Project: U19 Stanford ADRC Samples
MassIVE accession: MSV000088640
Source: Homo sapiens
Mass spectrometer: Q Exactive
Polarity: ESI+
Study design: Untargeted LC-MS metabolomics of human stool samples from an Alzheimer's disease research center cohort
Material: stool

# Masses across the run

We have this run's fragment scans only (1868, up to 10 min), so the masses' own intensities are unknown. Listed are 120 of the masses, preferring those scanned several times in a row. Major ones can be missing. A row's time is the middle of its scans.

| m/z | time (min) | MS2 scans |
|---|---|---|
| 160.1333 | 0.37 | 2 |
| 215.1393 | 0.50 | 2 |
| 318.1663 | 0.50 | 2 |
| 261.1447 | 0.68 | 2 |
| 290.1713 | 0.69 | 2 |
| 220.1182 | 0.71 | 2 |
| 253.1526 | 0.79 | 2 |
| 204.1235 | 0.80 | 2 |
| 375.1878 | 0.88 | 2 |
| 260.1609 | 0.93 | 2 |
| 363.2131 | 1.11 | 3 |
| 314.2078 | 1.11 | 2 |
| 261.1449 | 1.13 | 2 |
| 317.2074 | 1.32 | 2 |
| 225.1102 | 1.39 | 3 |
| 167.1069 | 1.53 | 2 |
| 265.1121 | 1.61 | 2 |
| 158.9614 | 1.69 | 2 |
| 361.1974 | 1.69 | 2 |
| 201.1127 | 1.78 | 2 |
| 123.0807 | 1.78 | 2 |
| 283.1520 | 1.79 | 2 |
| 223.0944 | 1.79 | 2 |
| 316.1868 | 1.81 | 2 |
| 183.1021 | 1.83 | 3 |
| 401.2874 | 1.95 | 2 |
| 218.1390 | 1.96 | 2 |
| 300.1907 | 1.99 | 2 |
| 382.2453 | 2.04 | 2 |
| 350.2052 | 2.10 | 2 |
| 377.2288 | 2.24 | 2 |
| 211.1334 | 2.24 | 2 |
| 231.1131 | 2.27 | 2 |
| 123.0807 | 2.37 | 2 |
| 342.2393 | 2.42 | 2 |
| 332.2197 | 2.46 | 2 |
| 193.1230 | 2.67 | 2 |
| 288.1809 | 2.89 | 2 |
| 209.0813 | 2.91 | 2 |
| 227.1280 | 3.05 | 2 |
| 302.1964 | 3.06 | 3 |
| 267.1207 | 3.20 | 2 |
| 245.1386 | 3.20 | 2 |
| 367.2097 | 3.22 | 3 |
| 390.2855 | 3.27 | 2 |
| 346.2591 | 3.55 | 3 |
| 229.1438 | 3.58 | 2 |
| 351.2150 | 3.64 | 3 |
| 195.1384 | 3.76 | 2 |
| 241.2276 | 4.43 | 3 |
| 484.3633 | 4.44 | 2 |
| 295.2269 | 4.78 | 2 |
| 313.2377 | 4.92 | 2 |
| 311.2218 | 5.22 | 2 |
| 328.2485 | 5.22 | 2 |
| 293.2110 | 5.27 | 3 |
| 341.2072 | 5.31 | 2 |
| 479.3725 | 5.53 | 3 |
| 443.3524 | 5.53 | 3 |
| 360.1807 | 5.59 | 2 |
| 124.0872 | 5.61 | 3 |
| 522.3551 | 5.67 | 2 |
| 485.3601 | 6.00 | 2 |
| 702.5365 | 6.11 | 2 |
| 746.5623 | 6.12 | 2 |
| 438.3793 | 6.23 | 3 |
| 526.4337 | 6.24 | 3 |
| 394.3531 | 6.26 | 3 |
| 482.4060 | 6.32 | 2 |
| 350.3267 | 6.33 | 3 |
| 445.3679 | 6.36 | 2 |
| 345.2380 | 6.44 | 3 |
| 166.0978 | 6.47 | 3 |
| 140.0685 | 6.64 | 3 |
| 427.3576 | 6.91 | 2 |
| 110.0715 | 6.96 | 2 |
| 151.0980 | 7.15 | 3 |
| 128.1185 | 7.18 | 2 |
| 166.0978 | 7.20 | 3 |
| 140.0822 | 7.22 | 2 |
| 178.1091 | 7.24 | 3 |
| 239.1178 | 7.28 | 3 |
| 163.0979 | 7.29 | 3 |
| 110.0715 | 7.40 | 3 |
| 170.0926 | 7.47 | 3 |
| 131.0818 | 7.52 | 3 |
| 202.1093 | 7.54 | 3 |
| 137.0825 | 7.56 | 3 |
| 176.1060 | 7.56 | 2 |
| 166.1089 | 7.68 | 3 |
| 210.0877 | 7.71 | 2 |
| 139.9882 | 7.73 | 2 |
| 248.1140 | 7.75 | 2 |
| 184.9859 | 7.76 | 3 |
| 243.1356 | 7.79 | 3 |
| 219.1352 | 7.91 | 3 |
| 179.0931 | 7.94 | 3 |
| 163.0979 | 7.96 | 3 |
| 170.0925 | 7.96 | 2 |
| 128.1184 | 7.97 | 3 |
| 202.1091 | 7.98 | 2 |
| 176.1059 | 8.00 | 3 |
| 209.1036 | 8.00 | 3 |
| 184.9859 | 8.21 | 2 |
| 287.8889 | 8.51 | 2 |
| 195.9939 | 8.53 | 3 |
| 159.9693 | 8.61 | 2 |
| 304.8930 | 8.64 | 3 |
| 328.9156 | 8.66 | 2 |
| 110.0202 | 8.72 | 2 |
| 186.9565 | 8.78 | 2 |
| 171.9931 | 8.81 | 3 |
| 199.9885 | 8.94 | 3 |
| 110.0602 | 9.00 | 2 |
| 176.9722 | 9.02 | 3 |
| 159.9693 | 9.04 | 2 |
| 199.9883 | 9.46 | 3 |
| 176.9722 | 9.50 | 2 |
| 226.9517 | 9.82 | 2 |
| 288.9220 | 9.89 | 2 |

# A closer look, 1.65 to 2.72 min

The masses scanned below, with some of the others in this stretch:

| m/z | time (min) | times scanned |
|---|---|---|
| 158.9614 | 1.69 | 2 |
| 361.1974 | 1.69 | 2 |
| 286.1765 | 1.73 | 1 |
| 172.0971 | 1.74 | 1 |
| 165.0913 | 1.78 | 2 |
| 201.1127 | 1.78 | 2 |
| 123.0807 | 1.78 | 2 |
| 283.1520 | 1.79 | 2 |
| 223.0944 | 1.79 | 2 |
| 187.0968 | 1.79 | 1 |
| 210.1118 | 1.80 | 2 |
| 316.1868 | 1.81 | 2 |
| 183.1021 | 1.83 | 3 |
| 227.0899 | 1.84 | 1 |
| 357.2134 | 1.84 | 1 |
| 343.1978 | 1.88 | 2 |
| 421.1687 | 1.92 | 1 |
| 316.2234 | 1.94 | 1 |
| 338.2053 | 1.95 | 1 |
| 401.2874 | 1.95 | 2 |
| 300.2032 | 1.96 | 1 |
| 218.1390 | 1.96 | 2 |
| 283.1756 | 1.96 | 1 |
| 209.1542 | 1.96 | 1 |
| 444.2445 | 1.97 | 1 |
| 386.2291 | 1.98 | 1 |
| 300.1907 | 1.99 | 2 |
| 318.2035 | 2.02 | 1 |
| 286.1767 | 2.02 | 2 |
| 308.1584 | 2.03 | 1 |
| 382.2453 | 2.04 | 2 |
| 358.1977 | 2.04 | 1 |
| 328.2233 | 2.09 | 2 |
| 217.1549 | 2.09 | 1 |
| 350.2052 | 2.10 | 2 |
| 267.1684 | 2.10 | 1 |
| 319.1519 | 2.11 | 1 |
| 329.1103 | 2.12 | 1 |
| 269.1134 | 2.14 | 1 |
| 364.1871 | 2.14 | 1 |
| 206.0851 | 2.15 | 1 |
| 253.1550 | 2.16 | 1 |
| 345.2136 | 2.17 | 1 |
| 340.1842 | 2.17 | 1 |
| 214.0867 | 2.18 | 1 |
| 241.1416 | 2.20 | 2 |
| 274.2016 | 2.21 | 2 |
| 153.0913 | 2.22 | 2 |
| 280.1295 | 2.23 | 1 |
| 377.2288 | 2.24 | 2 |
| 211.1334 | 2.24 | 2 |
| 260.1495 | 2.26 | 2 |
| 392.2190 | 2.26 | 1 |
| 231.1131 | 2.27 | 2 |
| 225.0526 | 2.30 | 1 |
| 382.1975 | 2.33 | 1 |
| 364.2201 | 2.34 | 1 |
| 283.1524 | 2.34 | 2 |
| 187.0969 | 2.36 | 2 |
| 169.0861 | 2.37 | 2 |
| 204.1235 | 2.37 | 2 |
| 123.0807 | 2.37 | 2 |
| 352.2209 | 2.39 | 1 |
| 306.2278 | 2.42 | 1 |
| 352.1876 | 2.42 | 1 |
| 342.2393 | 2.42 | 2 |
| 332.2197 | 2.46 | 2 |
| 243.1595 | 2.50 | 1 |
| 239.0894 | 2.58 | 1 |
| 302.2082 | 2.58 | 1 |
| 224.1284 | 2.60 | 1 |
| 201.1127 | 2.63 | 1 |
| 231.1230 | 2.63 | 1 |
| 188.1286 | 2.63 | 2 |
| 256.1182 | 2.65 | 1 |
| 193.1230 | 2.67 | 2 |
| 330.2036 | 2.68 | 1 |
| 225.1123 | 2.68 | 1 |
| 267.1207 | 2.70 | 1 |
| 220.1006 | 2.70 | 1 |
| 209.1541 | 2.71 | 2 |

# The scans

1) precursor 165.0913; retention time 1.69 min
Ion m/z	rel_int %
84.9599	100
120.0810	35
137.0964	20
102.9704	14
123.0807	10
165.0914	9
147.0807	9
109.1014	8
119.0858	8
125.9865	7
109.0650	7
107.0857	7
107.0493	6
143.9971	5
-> Neutral losses: CO to 137.0964, C2H2O to 123.0807. Fragments with one fitting formula: 137.0964 C9H13O+, 123.0807 C8H11O+, 120.0810 C8H10N+, 119.0858 C9H11+, 109.1014 C8H13+, 109.0650 C7H9O+, 107.0857 C8H11+, 107.0493 C7H7O+.

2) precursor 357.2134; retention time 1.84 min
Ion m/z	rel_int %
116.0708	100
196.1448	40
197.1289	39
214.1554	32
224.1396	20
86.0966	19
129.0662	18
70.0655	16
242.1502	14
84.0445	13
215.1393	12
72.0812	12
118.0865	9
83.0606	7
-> Likely formula C16H28N4O5 ([M+H]+, ion C16H29N4O5+). Class: Carboxylic acids and derivatives.
Structure candidates for C16H28N4O5 [M+H]+, most likely first: Gln-Leu-Pro, CC(C)CC(NC(=O)C(N)CCC(N)=O)C(=O)N1CCCC1C(=O)O, p=46% | Gln-Ile-Pro, CCC(C)C(NC(=O)C(N)CCC(N)=O)C(=O)N1CCCC1C(=O)O, p=12% | other, p=42%
Peaks: 70.0655 C4H8N+ | 72.0812 C4H10N+ | 83.0606 C4H7N2+ | 84.0445 C4H6NO+ | 86.0966 C5H12N+ | 116.0708 C5H10NO2+ | 118.0865 C5H12NO2+ | 129.0662 C5H9N2O2+ | 196.1448 C10H18N3O+ | 197.1289 C10H17N2O2+ | 214.1554 C10H20N3O2+ | 215.1393 C10H19N2O3+ | 224.1396 C11H18N3O2+ | 242.1502 C11H20N3O3+

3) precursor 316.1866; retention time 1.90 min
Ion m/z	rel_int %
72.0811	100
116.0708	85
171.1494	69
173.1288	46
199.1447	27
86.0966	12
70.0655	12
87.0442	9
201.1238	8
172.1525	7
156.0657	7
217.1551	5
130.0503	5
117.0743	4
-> Likely formula C14H25N3O5 ([M+H]+, ion C14H26N3O5+).
Peaks: 70.0655 C4H8N+ | 72.0811 C4H10N+ | 86.0966 C5H12N+ | 87.0442 C4H7O2+ | 116.0708 C5H10NO2+ | 130.0503 C5H8NO3+ | 156.0657 C7H10NO3+ | 171.1494 C9H19N2O+ | 173.1288 C8H17N2O2+ | 199.1447 C10H19N2O2+ | 201.1238 C9H17N2O3+ | 217.1551 C10H21N2O3+

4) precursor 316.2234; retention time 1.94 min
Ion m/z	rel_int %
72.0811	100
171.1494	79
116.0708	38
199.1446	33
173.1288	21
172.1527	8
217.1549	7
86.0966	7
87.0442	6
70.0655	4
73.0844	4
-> Likely CC(C)C(N)C(=O)NC(C(=O)NC(C(=O)O)C(C)C)C(C)C or a close isomer (C15H29N3O4, [M+H]+). Class: Polypeptides.
Peaks: 70.0655 C4H8N+ | 72.0811 C4H10N+ | 86.0966 C5H12N+ | 87.0442 C4H7O2+ | 116.0708 C5H10NO2+ | 171.1494 C9H19N2O+ | 173.1288 C8H17N2O2+ | 199.1446 C10H19N2O2+ | 217.1549 C10H21N2O3+

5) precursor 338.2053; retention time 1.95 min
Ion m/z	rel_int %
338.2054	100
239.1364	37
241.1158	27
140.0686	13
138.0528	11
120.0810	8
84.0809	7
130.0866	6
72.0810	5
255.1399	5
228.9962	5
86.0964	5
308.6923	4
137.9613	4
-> Comes out with scan 4, and the two masses fit one molecule, C15H29N3O4, as [M+H]+ there and [M+Na]+ here. That would make the ion C15H29N3NaO4+.
Peaks: 72.0810 C4H10N+ | 84.0809 C5H10N+ | 86.0964 C5H12N+ | 120.0810 C8H10N+ | 130.0866 C6H12NO2+ | 138.0528 C5H9NNaO2+ | 140.0686 C5H11NNaO2+ | 239.1364 C10H20N2NaO3+ | 241.1158 C9H18N2NaO4+ | 338.2054 C15H29N3NaO4+ (precursor)

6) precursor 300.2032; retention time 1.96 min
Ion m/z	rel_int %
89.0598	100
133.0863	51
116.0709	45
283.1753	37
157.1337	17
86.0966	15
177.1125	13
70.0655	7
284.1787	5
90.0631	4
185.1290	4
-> The ion is C12H30NO7+. Class: Organooxygen compounds.
Peaks: 89.0598 C4H9O2+ | 133.0863 C6H13O3+ | 283.1753 C12H27O7+

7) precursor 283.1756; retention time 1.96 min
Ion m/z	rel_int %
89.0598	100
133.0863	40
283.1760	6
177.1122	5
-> Level 2: Hexaethylene glycol | C12H26O7 | [M+H]+ | OCCOCCOCCOCCOCCOCCO. Class: Organic oxygen compounds / Organooxygen compounds.
Peaks: 89.0598 C4H9O2+ (*CCOCCO) | 133.0863 C6H13O3+ (*CCOCCOCCO) | 177.1122 C8H17O4+ (*CCOCCOCCOCCO) | 283.1760 C12H27O7+ (precursor)

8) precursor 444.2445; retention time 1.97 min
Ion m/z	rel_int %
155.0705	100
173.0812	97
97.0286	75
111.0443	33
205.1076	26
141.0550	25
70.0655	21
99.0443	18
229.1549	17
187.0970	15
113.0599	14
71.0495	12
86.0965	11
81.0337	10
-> The ion is C18H38NO11+. Class: Organooxygen compounds.
Peaks: 71.0495 C4H7O+ | 81.0337 C5H5O+ | 97.0286 C5H5O2+ | 99.0443 C5H7O2+ | 111.0443 C6H7O2+ | 113.0599 C6H9O2+ | 141.0550 C7H9O3+ | 155.0705 C8H11O3+ | 173.0812 C8H13O4+ | 187.0970 C9H15O4+ | 205.1076 C9H17O5+

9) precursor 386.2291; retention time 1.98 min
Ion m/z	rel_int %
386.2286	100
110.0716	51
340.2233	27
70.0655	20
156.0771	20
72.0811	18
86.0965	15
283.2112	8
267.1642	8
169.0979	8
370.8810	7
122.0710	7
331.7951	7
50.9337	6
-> Best ion formula, uncertain: C18H32N3O6+.
Peaks: 70.0655 C4H8N+ | 72.0811 C4H10N+ | 86.0965 C5H12N+ | 110.0716 C5H8N3+ | 122.0710 C6H8N3+ | 156.0771 C6H10N3O2+ | 169.0979 C8H13N2O2+ | 340.2233 C17H30N3O4+ | 386.2286 C18H32N3O6+ (precursor)

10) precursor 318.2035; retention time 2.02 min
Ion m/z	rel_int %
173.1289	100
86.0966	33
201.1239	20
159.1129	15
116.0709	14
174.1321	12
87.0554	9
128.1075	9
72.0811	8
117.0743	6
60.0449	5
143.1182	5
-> Likely formula C14H27N3O5 ([M+H]+, ion C14H28N3O5+). Class: Carboxylic acids and derivatives.
Structure candidates for C14H27N3O5 [M+H]+, most likely first: Ser-Ile-Val, CCC(C)C(NC(=O)C(N)CO)C(=O)NC(C(=O)O)C(C)C, p=35% | Ser-Leu-Val, CC(C)CC(NC(=O)C(N)CO)C(=O)NC(C(=O)O)C(C)C, p=11% | other, p=54%
Peaks: 60.0449 C2H6NO+ | 72.0811 C4H10N+ | 86.0966 C5H12N+ | 87.0554 C3H7N2O+ | 116.0709 C5H10NO2+ | 128.1075 C7H14NO+ | 143.1182 C7H15N2O+ | 159.1129 C7H15N2O2+ | 173.1289 C8H17N2O2+ | 201.1239 C9H17N2O3+

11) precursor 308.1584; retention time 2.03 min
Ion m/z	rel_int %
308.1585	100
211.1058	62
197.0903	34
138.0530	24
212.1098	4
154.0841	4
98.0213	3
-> Likely formula C13H23N3O4 ([M+Na]+, ion C13H23N3NaO4+).
Peaks: 98.0213 C2H5NNaO2+ | 138.0530 C5H9NNaO2+ | 154.0841 C6H13NNaO2+ | 197.0903 C7H14N2NaO3+ | 211.1058 C8H16N2NaO3+ | 308.1585 C13H23N3NaO4+ (precursor)

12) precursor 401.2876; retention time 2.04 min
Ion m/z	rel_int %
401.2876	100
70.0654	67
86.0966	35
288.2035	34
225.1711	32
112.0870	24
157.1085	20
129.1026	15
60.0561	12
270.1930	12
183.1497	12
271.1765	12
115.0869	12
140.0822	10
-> Tentatively Arg-Ile-Ile, CCC(C)C(NC(=O)C(NC(=O)C(N)CCCN=C(N)N)C(C)CC)C(=O)O or a related isomer (C18H36N6O4, [M+H]+). Class: Polypeptides.
Structure candidates for C18H36N6O4 [M+H]+, most likely first: Arg-Ile-Ile, CCC(C)C(NC(=O)C(NC(=O)C(N)CCCN=C(N)N)C(C)CC)C(=O)O, p=10% | Arg-Leu-Leu, CC(C)CC(NC(=O)C(CC(C)C)NC(=O)C(N)CCCN=C(N)N)C(=O)O, p=5% | Arg-Leu-Ile, CCC(C)C(NC(=O)C(CC(C)C)NC(=O)C(N)CCCN=C(N)N)C(=O)O, p=4% | other, p=81%
Peaks: 70.0654 C4H8N+ | 86.0966 C5H12N+ | 112.0870 C5H10N3+ | 115.0869 C5H11N2O+ | 129.1026 C6H13N2O+ | 140.0822 C6H10N3O+ | 157.1085 C6H13N4O+ | 183.1497 C10H19N2O+ | 225.1711 C11H21N4O+ | 270.1930 C12H24N5O2+ | 271.1765 C12H23N4O3+ | 288.2035 C12H26N5O3+ | 401.2876 C18H37N6O4+ (precursor)

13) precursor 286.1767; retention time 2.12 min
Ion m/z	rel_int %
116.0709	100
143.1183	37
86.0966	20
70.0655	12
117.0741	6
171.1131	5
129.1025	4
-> Elutes with scan 11, and the two masses fit one molecule, C13H23N3O4, as [M+Na]+ there and [M+H]+ here. That would make the ion C13H24N3O4+.
Structure candidates for C13H23N3O4 [M+H]+, most likely first: Ala-Val-Pro, CC(N)C(=O)NC(C(=O)N1CCCC1C(=O)O)C(C)C, p=51% | Val-Ala-Pro, CC(NC(=O)C(N)C(C)C)C(=O)N1CCCC1C(=O)O, p=4% | CC(C)CC(N)C(=O)NCC(=O)N1CCCC1C(=O)O, p=4% | other, p=41%
Peaks: 70.0655 C4H8N+ | 86.0966 C5H12N+ | 116.0709 C5H10NO2+ | 129.1025 C6H13N2O+ | 143.1183 C7H15N2O+ | 171.1131 C8H15N2O2+

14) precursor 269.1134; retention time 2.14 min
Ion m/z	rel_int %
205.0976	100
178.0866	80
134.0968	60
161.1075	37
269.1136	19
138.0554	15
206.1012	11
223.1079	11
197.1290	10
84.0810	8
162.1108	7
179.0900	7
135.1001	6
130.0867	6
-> Likely formula C12H16N2O5 ([M+H]+, ion C12H17N2O5+). Class: Carboxylic acids and derivatives.
Structure candidates for C12H16N2O5 [M+H]+, most likely first: NC(CCCCn1c(C=O)ccc1C(=O)O)C(=O)O (in silico), p=18% | other, p=82%
Peaks: 84.0810 C5H10N+ | 130.0867 C6H12NO2+ | 134.0968 C9H12N+ | 138.0554 C7H8NO2+ | 161.1075 C10H13N2+ | 178.0866 C10H12NO2+ | 197.1290 C10H17N2O2+ | 205.0976 C11H13N2O2+ | 223.1079 C11H15N2O3+ | 269.1136 C12H17N2O5+ (precursor)

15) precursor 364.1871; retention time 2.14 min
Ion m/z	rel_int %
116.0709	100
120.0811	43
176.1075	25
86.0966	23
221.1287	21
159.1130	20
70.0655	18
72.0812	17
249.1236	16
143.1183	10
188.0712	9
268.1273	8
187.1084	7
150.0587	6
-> Tentatively Phe-Thr-Pro, CC(O)C(NC(=O)C(N)Cc1ccccc1)C(=O)N1CCCC1C(=O)O or a related isomer (C18H25N3O5, [M+H]+). Class: Carboxylic acids and derivatives.
Peaks: 70.0655 C4H8N+ | 72.0812 C4H10N+ | 86.0966 C5H12N+ | 116.0709 C5H10NO2+ | 120.0811 C8H10N+ | 143.1183 C7H15N2O+ | 159.1130 C7H15N2O2+ | 176.1075 C11H14NO+ | 187.1084 C8H15N2O3+ | 188.0712 C11H10NO2+ | 221.1287 C12H17N2O2+ | 249.1236 C13H17N2O3+

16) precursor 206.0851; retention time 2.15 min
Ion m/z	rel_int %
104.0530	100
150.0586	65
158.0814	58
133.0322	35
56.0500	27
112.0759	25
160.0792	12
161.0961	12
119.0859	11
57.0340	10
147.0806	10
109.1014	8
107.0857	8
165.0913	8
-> Level 3: C8H15NO3S | [M+H]+ | CCC(=O)NC(CCSC)C(=O)O or isomer.
Peaks: 56.0500 C3H6N+ | 57.0340 C3H5O+ | 104.0530 C4H10NS+ | 112.0759 C6H10NO+ | 133.0322 C5H9O2S+ | 150.0586 C5H12NO2S+ | 158.0814 C7H12NO3+ | 160.0792 C7H14NOS+

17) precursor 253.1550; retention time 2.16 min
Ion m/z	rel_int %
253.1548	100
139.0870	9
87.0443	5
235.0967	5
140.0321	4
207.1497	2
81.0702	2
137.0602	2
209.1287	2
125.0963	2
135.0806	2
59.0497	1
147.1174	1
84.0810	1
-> Likely formula C13H20N2O3 ([M+H]+, ion C13H21N2O3+). This scan alone may not settle the call.
Peaks: 59.0497 C3H7O+ | 81.0702 C6H9+ | 84.0810 C5H10N+ | 87.0443 C4H7O2+ | 125.0963 C8H13O+ | 135.0806 C9H11O+ | 137.0602 C8H9O2+ | 139.0870 C7H11N2O+ | 147.1174 C11H15+ | 207.1497 C12H19N2O+ | 209.1287 C11H17N2O2+ | 253.1548 C13H21N2O3+ (precursor)

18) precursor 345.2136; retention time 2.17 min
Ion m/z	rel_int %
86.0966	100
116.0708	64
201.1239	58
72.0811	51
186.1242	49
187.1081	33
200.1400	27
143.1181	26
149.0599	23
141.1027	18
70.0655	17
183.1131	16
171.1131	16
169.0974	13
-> Likely formula C15H28N4O5 ([M+H]+, ion C15H29N4O5+).
Peaks: 70.0655 C4H8N+ | 72.0811 C4H10N+ | 86.0966 C5H12N+ | 116.0708 C5H10NO2+ | 141.1027 C7H13N2O+ | 143.1181 C7H15N2O+ | 149.0599 C9H9O2+ | 169.0974 C8H13N2O2+ | 171.1131 C8H15N2O2+ | 183.1131 C9H15N2O2+ | 186.1242 C8H16N3O2+ | 187.1081 C8H15N2O3+ | 200.1400 C9H18N3O2+ | 201.1239 C9H17N2O3+

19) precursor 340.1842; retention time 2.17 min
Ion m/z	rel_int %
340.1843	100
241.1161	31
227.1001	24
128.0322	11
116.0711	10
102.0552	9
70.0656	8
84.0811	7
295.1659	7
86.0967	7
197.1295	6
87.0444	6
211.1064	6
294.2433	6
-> Likely formula C14H27N3O5 ([M+Na]+, ion C14H27N3NaO5+). This scan alone may not settle the call.
Peaks: 70.0656 C4H8N+ | 84.0811 C5H10N+ | 86.0967 C5H12N+ | 87.0444 C4H7O2+ | 102.0552 C4H8NO2+ | 116.0711 C5H10NO2+ | 128.0322 C3H7NNaO3+ | 211.1064 C8H16N2NaO3+ | 227.1001 C8H16N2NaO4+ | 241.1161 C9H18N2NaO4+ | 340.1843 C14H27N3NaO5+ (precursor)

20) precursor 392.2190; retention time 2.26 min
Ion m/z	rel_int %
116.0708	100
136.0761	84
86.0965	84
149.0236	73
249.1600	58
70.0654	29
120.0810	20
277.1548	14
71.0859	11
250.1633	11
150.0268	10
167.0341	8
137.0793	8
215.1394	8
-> Tentatively Leu-Tyr-Pro, CC(C)CC(N)C(=O)NC(Cc1ccc(O)cc1)C(=O)N1CCCC1C(=O)O or a related isomer (C20H29N3O5, [M+H]+). Class: Carboxylic acids and derivatives.
Peaks: 70.0654 C4H8N+ | 71.0859 C5H11+ | 86.0965 C5H12N+ | 116.0708 C5H10NO2+ | 120.0810 C8H10N+ | 136.0761 C8H10NO+ | 149.0236 C8H5O3+ | 167.0341 C8H7O4+ | 215.1394 C10H19N2O3+ | 249.1600 C14H21N2O2+ | 277.1548 C15H21N2O3+

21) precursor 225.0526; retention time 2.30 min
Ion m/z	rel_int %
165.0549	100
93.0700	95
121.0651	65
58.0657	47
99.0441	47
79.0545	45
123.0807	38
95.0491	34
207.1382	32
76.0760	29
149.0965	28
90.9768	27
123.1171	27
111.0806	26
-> Likely formula C9H14O4 ([M+K]+, ion C9H14KO4+). This scan alone may not settle the call.
Peaks: 79.0545 C6H7+ | 93.0700 C7H9+ | 95.0491 C6H7O+ | 99.0441 C5H7O2+ | 111.0806 C7H11O+ | 121.0651 C8H9O+ | 123.0807 C8H11O+

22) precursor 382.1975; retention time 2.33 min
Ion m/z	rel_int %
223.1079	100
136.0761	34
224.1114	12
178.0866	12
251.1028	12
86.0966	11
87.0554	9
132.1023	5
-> Tentatively Ser-Tyr-Ile, CCC(C)C(NC(=O)C(Cc1ccc(O)cc1)NC(=O)C(N)CO)C(=O)O or a related isomer (C18H27N3O6, [M+H]+). Class: Polypeptides.
Structure candidates for C18H27N3O6 [M+H]+, most likely first: Ser-Tyr-Ile, CCC(C)C(NC(=O)C(Cc1ccc(O)cc1)NC(=O)C(N)CO)C(=O)O, p=18% | Ser-Tyr-Leu, CC(C)CC(NC(=O)C(Cc1ccc(O)cc1)NC(=O)C(N)CO)C(=O)O, p=13% | other, p=69%
Peaks: 86.0966 C5H12N+ | 87.0554 C3H7N2O+ | 132.1023 C6H14NO2+ | 136.0761 C8H10NO+ | 178.0866 C10H12NO2+ | 223.1079 C11H15N2O3+ | 251.1028 C12H15N2O4+

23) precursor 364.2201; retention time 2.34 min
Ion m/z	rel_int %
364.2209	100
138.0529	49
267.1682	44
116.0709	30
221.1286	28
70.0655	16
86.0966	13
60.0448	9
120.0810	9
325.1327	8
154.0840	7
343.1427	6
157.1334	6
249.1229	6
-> Tentatively Ile-Ile-Pro, CCC(C)C(N)C(=O)NC(C(=O)N1CCCC1C(=O)O)C(C)CC or a related isomer (C17H31N3O4, [M+Na]+). Class: Carboxylic acids and derivatives. This ion alone may not settle the call.
Peaks: 60.0448 C2H6NO+ | 70.0655 C4H8N+ | 86.0966 C5H12N+ | 116.0709 C5H10NO2+ | 120.0810 C8H10N+ | 138.0529 C5H9NNaO2+ | 154.0840 C6H13NNaO2+ | 157.1334 C8H17N2O+ | 221.1286 C12H17N2O2+ | 267.1682 C12H24N2NaO3+ | 364.2209 C17H31N3NaO4+ (precursor)

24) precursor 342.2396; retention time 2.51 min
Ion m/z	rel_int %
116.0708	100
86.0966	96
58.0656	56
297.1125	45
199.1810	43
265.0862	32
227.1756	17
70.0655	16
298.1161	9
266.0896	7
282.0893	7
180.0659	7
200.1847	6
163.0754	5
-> Elutes with scan 23, and the two masses fit one molecule, C17H31N3O4, as [M+Na]+ there and [M+H]+ here. The ion is then C17H32N3O4+.
Structure candidates for C17H31N3O4 [M+H]+, most likely first: Ile-Ile-Pro, CCC(C)C(N)C(=O)NC(C(=O)N1CCCC1C(=O)O)C(C)CC, p=8% | Ile-Leu-Pro, CCC(C)C(N)C(=O)NC(CC(C)C)C(=O)N1CCCC1C(=O)O, p=5% | Leu-Ile-Pro, CCC(C)C(NC(=O)C(N)CC(C)C)C(=O)N1CCCC1C(=O)O, p=4% | other, p=83%
Peaks: 58.0656 C3H8N+ | 70.0655 C4H8N+ | 86.0966 C5H12N+ | 116.0708 C5H10NO2+ | 163.0754 C10H11O2+ | 180.0659 C9H10NO3+ | 199.1810 C11H23N2O+ | 227.1756 C12H23N2O2+

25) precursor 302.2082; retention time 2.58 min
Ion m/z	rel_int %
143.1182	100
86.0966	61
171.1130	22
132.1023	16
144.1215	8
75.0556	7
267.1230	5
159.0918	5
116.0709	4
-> Likely formula C14H27N3O4 ([M+H]+, ion C14H28N3O4+).
Structure candidates for C14H27N3O4 [M+H]+, most likely first: Gly-Ile-Ile, CCC(C)C(NC(=O)C(NC(=O)CN)C(C)CC)C(=O)O, p=17% | Gly-Leu-Ile, CCC(C)C(NC(=O)C(CC(C)C)NC(=O)CN)C(=O)O, p=5% | Gly-Ile-Leu, CCC(C)C(NC(=O)CN)C(=O)NC(CC(C)C)C(=O)O, p=4% | other, p=74%
Peaks: 75.0556 C2H7N2O+ | 86.0966 C5H12N+ | 116.0709 C5H10NO2+ | 132.1023 C6H14NO2+ | 143.1182 C7H15N2O+ | 159.0918 C10H11N2+ | 171.1130 C8H15N2O2+

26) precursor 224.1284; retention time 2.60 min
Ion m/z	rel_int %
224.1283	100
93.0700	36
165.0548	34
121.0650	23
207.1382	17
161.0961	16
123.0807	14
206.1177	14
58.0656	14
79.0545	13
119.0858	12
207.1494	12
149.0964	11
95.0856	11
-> The ion is C12H18NO3+.
Peaks: 79.0545 C6H7+ | 93.0700 C7H9+ | 95.0856 C7H11+ | 119.0858 C9H11+ | 121.0650 C8H9O+ | 123.0807 C8H11O+ | 149.0964 C10H13O+ | 161.0961 C11H13O+ | 165.0548 C9H9O3+ | 206.1177 C12H16NO2+ | 224.1283 C12H18NO3+ (precursor)

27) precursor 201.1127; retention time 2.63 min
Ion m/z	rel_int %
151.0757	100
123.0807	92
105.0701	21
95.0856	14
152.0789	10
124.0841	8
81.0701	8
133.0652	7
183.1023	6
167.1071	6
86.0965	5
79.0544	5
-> The ion is C10H17O4+.
Peaks: 79.0544 C6H7+ | 81.0701 C6H9+ | 95.0856 C7H11+ | 105.0701 C8H9+ | 123.0807 C8H11O+ | 133.0652 C9H9O+ | 151.0757 C9H11O2+ | 183.1023 C10H15O3+

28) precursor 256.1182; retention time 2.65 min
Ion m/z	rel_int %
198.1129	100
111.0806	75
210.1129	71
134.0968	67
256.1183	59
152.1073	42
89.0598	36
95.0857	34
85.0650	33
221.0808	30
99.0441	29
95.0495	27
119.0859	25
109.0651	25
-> Likely formula C12H17NO5 ([M+H]+, ion C12H18NO5+). Class: Carboxylic acids and derivatives.
Peaks: 85.0650 C5H9O+ | 89.0598 C4H9O2+ | 95.0495 C6H7O+ | 95.0857 C7H11+ | 99.0441 C5H7O2+ | 109.0651 C7H9O+ | 111.0806 C7H11O+ | 119.0859 C9H11+ | 134.0968 C9H12N+ | 152.1073 C9H14NO+ | 198.1129 C10H16NO3+ | 210.1129 C11H16NO3+ | 221.0808 C12H13O4+ | 256.1183 C12H18NO5+ (precursor)

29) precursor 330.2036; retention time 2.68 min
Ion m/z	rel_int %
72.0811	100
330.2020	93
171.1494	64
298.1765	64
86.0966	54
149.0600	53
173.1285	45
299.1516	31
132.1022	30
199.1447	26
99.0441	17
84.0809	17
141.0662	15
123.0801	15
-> Neutral losses: CH4O to 298.1765. Fragments with one fitting formula: 173.1285 C8H17N2O2+, 171.1494 C9H19N2O+, 141.0662 C6H9N2O2+, 132.1022 C6H14NO2+, 99.0441 C5H7O2+, 86.0966 C5H12N+, 84.0809 C5H10N+, 72.0811 C4H10N+. Ranked ion formulas (unconfirmed): C15H28N3O5+, score 0.49.

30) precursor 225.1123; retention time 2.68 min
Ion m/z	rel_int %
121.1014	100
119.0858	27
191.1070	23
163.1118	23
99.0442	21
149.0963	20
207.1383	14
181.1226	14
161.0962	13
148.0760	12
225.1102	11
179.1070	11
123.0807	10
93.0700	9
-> The ion is C12H17O4+.
Peaks: 93.0700 C7H9+ | 99.0442 C5H7O2+ | 119.0858 C9H11+ | 121.1014 C9H13+ | 123.0807 C8H11O+ | 149.0963 C10H13O+ | 161.0962 C11H13O+ | 163.1118 C11H15O+ | 179.1070 C11H15O2+ | 181.1226 C11H17O2+ | 225.1102 C12H17O4+ (precursor)

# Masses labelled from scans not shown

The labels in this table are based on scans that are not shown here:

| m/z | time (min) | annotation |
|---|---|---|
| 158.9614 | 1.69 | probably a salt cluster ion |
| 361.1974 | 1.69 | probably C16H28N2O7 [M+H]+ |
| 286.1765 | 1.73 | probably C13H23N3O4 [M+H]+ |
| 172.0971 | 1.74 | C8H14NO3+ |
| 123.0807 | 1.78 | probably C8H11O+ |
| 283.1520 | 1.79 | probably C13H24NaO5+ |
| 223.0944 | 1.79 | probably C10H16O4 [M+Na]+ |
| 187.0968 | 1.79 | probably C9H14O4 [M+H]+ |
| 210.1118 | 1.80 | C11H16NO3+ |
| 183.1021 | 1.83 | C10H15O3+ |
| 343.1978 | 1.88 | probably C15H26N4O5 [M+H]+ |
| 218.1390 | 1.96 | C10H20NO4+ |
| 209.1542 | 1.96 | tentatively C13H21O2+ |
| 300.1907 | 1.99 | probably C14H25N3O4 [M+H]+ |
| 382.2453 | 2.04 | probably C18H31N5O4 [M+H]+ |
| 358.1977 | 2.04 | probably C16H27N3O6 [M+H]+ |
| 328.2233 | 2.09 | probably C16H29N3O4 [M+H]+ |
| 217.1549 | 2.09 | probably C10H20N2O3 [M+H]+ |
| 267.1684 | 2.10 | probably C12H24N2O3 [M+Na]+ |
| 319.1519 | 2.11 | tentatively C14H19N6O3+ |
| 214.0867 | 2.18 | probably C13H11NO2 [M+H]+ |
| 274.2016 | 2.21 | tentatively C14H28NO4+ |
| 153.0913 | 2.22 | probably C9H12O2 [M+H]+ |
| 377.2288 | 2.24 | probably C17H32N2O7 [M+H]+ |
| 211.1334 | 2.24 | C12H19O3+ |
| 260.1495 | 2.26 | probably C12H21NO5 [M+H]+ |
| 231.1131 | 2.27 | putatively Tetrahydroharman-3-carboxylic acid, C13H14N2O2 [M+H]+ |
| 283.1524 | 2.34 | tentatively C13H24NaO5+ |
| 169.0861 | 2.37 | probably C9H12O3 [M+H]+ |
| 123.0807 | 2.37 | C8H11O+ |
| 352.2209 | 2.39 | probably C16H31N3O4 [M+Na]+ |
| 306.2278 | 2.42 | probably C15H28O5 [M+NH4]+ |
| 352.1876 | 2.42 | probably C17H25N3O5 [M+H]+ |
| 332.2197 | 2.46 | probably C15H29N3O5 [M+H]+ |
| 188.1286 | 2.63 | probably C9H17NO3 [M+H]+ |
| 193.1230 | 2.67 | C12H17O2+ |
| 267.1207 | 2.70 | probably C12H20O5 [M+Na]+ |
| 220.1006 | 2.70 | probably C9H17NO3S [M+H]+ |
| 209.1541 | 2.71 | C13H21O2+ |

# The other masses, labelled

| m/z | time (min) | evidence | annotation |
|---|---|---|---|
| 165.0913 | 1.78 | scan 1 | unlabelled |
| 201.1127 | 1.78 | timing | probably [M+H]+ of the molecule that gives 223.0944 (C10H16O4) |
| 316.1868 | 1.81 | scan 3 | probably C14H25N3O5 [M+H]+ |
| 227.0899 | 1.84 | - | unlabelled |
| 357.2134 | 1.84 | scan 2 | probably C16H28N4O5 [M+H]+ |
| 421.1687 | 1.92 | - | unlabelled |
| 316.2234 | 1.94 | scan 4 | likely CC(C)C(N)C(=O)NC(C(=O)NC(C(=O)O)C(C)C)C(C)C or an isomer, C15H29N3O4 [M+H]+ |
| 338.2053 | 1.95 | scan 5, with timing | probably [M+Na]+ of the molecule that gives 316.2234 (likely CC(C)C(N)C(=O)NC(C(=O)NC(C(=O)O)C(C)C)C(C)C or an isomer) |
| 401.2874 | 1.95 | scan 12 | tentatively Arg-Ile-Ile or an isomer, C18H36N6O4 [M+H]+ |
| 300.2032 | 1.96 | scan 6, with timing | probably [M+NH4]+ of the molecule that gives 283.1756 (putatively Hexaethylene glycol), usually a lab contaminant |
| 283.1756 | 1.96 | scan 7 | putatively Hexaethylene glycol, C12H26O7 [M+H]+, usually a lab contaminant |
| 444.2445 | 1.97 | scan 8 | C18H38NO11+ |
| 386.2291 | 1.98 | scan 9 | tentatively C18H32N3O6+ |
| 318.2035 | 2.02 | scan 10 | probably C14H27N3O5 [M+H]+ |
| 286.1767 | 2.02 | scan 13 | probably C13H23N3O4 [M+H]+ |
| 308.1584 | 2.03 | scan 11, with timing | probably [M+Na]+ of the molecule that gives 286.1767 (C13H23N3O4) |
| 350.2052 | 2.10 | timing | probably [M+Na]+ of the molecule that gives 328.2233 (C16H29N3O4) |
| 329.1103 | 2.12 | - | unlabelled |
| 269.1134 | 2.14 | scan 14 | probably C12H16N2O5 [M+H]+ |
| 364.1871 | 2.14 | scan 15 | tentatively Phe-Thr-Pro or an isomer, C18H25N3O5 [M+H]+ |
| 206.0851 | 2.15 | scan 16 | tentatively CCC(=O)NC(CCSC)C(=O)O or an isomer, C8H15NO3S [M+H]+ |
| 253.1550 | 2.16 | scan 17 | probably C13H20N2O3 [M+H]+ |
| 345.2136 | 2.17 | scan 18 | probably C15H28N4O5 [M+H]+ |
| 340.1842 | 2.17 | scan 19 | probably C14H27N3O5 [M+Na]+ |
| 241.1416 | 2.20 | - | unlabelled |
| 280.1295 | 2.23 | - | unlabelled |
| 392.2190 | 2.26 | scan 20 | tentatively Leu-Tyr-Pro or an isomer, C20H29N3O5 [M+H]+ |
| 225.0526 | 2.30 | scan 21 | probably C9H14O4 [M+K]+ |
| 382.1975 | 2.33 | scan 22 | tentatively Ser-Tyr-Ile or an isomer, C18H27N3O6 [M+H]+ |
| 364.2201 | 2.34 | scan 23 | tentatively Ile-Ile-Pro or an isomer, C17H31N3O4 [M+Na]+ |
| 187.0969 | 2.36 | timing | probably [M+H]+ of the molecule that gives 225.0526 (C9H14O4) |
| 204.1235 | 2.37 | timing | probably [M+NH4]+ of the molecule that gives 225.0526 (C9H14O4) |
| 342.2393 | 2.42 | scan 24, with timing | probably [M+H]+ of the molecule that gives 364.2201 (tentatively Ile-Ile-Pro or an isomer) |
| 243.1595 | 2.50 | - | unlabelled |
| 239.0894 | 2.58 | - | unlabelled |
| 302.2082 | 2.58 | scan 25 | probably C14H27N3O4 [M+H]+ |
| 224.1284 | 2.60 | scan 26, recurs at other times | C12H18NO3+ (perhaps background, or a peak's tail) |
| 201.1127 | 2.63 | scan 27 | C10H17O4+ |
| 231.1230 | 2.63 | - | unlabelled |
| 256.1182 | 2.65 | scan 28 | probably C12H17NO5 [M+H]+ |
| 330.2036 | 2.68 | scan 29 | unlabelled |
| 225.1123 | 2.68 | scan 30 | C12H17O4+ |

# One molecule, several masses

- At 1.79 min, 2 masses probably come from one molecule, C10H16O4: 223.0944 [M+Na]+ and 201.1127 [M+H]+.
- At 1.94 min, 2 masses probably come from one molecule, likely CC(C)C(N)C(=O)NC(C(=O)NC(C(=O)O)C(C)C)C(C)C or an isomer (C15H29N3O4): 316.2234 [M+H]+ and 338.2053 [M+Na]+.
- At 1.96 min, 2 masses probably come from one molecule, putatively Hexaethylene glycol (C12H26O7), usually a lab contaminant: 283.1756 [M+H]+ and 300.2032 [M+NH4]+.
- At 2.02 min, 2 masses probably come from one molecule, C13H23N3O4: 286.1767 [M+H]+ and 308.1584 [M+Na]+.
- At 2.09 min, 2 masses probably come from one molecule, C16H29N3O4: 328.2233 [M+H]+ and 350.2052 [M+Na]+.
- At 2.30 min, 3 masses probably come from one molecule, C9H14O4: 225.0526 [M+K]+, 187.0969 [M+H]+ and 204.1235 [M+NH4]+.
- At 2.34 min, 2 masses probably come from one molecule, tentatively Ile-Ile-Pro or an isomer (C17H31N3O4): 364.2201 [M+Na]+ and 342.2393 [M+H]+.